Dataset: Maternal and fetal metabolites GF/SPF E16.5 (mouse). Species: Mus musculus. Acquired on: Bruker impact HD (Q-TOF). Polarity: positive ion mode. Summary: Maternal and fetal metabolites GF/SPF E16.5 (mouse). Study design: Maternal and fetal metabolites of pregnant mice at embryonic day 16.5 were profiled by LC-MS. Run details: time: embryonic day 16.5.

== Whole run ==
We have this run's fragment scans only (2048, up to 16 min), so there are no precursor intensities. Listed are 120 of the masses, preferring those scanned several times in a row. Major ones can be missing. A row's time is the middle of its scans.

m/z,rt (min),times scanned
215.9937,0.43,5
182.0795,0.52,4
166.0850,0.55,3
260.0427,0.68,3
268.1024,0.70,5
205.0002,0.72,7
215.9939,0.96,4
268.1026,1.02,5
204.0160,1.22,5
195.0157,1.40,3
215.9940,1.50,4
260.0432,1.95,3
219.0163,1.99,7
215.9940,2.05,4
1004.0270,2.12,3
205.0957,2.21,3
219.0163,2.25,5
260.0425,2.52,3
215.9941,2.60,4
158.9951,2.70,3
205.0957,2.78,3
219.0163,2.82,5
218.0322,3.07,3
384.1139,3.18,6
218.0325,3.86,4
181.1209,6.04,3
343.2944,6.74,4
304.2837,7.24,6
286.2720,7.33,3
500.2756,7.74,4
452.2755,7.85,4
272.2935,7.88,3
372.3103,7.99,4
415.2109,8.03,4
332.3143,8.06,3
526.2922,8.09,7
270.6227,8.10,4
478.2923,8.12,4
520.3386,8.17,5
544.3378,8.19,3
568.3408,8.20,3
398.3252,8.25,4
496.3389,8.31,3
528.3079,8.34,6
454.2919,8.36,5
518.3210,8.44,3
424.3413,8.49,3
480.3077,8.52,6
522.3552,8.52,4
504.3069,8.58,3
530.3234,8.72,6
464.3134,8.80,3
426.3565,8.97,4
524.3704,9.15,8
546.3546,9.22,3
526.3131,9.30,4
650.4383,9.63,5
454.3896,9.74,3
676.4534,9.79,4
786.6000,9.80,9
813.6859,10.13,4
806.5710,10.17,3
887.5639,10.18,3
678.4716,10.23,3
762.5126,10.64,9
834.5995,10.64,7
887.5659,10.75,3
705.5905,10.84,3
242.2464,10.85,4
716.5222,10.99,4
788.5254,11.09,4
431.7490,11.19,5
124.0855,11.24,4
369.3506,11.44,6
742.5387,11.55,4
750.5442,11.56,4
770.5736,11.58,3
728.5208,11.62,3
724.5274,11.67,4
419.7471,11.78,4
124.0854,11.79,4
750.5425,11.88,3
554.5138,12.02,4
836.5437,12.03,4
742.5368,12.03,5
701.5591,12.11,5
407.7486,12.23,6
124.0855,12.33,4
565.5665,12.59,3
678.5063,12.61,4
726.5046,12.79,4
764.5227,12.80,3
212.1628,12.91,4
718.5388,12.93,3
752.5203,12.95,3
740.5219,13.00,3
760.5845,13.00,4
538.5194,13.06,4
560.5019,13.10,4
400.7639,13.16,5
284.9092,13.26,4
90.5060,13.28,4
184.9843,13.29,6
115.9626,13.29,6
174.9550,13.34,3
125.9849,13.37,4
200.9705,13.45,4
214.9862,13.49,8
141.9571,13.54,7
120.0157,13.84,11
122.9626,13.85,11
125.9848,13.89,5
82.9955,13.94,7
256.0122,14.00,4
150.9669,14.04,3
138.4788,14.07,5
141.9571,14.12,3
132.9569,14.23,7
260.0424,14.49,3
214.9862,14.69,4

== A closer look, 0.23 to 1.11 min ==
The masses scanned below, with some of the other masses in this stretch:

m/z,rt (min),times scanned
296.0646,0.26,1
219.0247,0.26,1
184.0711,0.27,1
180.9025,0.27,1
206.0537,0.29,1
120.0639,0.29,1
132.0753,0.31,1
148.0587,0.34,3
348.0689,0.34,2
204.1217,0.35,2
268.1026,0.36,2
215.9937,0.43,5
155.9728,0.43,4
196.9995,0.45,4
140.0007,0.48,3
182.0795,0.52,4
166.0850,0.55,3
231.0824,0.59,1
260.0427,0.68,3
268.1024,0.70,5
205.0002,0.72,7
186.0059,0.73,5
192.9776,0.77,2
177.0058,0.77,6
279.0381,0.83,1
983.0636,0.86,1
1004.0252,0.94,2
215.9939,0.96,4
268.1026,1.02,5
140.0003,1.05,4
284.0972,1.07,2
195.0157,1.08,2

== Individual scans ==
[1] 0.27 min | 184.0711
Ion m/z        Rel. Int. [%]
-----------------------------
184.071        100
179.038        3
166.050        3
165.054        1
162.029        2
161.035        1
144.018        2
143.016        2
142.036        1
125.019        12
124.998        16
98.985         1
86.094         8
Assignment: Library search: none. Formula: undetermined. Losses from the precursor: C3H9N to 124.998, H3PO4 to 86.094.

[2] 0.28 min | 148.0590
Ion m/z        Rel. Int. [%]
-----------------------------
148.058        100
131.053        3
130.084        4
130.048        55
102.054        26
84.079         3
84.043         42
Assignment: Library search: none. Formula: undetermined. Losses from the precursor: H2O to 130.048, CH2O2 to 102.054, CH2O2 + H2O to 84.043.

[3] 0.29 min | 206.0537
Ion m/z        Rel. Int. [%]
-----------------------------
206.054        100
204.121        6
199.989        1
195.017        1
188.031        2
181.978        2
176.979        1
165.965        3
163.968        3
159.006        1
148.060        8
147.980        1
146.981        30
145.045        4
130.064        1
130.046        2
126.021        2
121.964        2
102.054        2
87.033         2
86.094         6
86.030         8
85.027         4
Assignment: Ion formula C5H14NNaO4P+; adduct and structure open. This scan alone may not settle the call.

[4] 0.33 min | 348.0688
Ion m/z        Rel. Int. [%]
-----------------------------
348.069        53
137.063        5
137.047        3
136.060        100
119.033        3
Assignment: [M+H]+ of C10H14N5O7P, probably adenosine 5'-monophosphate, Nc1ncnc2c1ncn2C1OC(COP(=O)(O)O)C(O)C1O.
Possible structures for C10H14N5O7P [M+H]+ (probability): 79% adenosine 5'-monophosphate, Nc1ncnc2c1ncn2C1OC(COP(=O)(O)O)C(O)C1O; 5% 2'-Adenylic acid, Nc1ncnc2c1ncn2C1OC(CO)C(O)C1OP(=O)(O)O; 4% 3'-AMP, Nc1ncnc2c1ncn2C1OC(CO)C(OP(=O)(O)O)C1O; 3% 7-(5-O-phosphono-ribofuranosyl)-7H-purin-2-amine, N=c1nc2ncn(C3OC(COP(=O)(O)O)C(O)C3O)c2c[nH]1; 9% none of these

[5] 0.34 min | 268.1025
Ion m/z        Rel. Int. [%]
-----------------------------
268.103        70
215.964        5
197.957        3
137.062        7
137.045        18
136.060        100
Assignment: Likely formula C10H13N5O4 ([M+H]+, ion C10H14N5O4+). This scan alone may not settle the call.
Possible structures for C10H13N5O4 [M+H]+ (probability): 7% Adenosine, Nc1ncnc2c1ncn2C1OC(CO)C(O)C1O; 4% 2-(hydroxymethyl)-5-(2-imino-1H-purin-9-yl)oxolane-3,4-diol, N=c1nc2c(c[nH]1)ncn2C1OC(CO)C(O)C1O; 3% Nc1nncc2c1ncn2C1OC(CO)C(O)C1O; 86% none of these
Annotated peaks: 136.060 C4H10NO4+; 137.045 C5H5N4O+; 268.103 precursor

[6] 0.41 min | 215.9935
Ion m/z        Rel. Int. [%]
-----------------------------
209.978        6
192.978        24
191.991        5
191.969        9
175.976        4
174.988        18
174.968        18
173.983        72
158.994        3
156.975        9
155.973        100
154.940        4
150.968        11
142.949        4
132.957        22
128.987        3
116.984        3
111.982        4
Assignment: Likely inorganic or metal-containing ion.

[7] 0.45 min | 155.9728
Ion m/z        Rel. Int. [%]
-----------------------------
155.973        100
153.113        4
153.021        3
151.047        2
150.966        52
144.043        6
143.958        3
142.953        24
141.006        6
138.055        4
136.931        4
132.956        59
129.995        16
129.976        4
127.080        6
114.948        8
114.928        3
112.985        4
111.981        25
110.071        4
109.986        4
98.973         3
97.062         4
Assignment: Likely inorganic or metal-containing ion.

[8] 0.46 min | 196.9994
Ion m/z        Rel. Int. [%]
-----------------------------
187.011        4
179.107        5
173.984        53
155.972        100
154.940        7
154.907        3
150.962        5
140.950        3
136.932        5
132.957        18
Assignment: Likely inorganic or metal-containing ion.

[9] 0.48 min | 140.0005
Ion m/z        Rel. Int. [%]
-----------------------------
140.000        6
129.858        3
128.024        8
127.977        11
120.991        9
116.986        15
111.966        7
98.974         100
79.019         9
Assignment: Likely inorganic or metal-containing ion.

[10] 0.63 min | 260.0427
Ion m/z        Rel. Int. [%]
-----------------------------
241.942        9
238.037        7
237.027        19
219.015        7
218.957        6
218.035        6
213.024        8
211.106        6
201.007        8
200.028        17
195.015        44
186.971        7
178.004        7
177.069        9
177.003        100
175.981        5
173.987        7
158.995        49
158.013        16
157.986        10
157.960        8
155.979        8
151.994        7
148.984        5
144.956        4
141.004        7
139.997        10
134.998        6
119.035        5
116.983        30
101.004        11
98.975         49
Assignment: Probably not a sample metabolite as such: calcium adduct ion, CaC8H14NO6+.

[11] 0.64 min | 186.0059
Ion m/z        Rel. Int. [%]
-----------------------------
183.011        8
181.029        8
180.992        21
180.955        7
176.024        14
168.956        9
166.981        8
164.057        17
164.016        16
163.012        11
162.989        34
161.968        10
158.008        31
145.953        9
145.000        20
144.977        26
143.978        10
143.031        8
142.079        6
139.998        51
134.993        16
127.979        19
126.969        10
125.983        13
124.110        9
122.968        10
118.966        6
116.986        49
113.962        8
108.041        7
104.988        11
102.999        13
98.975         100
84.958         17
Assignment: Probably not a sample metabolite as such: calcium adduct ion, CaC6H7N2ONa+.

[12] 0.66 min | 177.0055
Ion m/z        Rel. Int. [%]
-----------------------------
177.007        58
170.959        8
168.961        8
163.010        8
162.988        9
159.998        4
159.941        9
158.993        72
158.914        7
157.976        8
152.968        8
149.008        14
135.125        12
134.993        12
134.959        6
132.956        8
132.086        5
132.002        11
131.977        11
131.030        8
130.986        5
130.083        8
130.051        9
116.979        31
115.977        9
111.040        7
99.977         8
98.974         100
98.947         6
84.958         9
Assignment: Likely inorganic or metal-containing ion. This scan alone may not settle the call.

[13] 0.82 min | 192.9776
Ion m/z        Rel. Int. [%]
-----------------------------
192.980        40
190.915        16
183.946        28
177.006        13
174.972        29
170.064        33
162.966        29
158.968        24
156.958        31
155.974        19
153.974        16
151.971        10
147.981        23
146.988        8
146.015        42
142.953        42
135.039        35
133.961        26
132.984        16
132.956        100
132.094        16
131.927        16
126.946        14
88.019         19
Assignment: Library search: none. Formula: undetermined. Losses from the precursor: CH2O to 162.966, C2H4O2 to 132.956.

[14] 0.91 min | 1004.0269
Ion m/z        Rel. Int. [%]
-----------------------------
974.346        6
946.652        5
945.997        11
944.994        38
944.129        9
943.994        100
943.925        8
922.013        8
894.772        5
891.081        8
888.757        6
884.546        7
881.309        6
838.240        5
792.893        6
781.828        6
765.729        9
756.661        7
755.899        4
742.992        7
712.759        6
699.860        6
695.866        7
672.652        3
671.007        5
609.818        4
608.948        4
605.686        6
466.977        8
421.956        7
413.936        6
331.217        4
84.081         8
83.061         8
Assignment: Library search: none. Formula: undetermined.

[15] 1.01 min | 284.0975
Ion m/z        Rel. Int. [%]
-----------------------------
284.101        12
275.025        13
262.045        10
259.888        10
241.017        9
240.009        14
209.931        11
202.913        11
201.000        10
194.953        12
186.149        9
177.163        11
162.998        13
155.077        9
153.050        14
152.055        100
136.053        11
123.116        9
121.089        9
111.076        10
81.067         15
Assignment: Best ion formula, uncertain: C10H14N5O5+. This scan alone may not settle the call.
Annotated peaks: 153.050 C3H9N2O5+; 284.101 precursor

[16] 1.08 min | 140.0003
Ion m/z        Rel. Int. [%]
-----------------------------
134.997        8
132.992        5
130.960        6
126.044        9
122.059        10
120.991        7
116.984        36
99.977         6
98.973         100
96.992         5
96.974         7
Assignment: Likely inorganic or metal-containing ion.

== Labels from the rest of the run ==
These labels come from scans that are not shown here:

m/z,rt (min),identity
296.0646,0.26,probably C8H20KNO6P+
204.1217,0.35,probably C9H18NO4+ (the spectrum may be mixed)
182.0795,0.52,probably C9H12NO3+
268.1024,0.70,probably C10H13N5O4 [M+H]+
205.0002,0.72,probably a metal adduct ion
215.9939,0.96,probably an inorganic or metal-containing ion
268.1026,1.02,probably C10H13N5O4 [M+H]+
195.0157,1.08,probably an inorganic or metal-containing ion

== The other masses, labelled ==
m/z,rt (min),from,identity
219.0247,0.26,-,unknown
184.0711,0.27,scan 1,unknown
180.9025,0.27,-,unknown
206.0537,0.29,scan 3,probably C5H14NNaO4P+
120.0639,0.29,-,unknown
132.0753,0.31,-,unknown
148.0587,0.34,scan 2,unknown
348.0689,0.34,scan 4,"likely adenosine 5'-monophosphate, C10H14N5O7P [M+H]+"
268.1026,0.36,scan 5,probably C10H13N5O4 [M+H]+
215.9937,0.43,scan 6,probably an inorganic or metal-containing ion
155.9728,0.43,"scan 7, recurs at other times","probably an inorganic or metal-containing ion (perhaps background, or a peak's tail)"
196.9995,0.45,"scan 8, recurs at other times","probably an inorganic or metal-containing ion (perhaps background, or a peak's tail)"
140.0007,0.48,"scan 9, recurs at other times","probably an inorganic or metal-containing ion (perhaps background, or a peak's tail)"
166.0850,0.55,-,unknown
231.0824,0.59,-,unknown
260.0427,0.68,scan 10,probably a calcium adduct ion
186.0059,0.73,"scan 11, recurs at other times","probably a calcium adduct ion (perhaps background, or a peak's tail)"
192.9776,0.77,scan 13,unknown
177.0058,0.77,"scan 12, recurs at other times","probably an inorganic or metal-containing ion (perhaps background, or a peak's tail)"
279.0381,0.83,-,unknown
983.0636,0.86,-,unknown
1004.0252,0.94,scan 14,unknown
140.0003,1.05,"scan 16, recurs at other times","probably an inorganic or metal-containing ion (perhaps background, or a peak's tail)"
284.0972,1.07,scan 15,tentatively C10H14N5O5+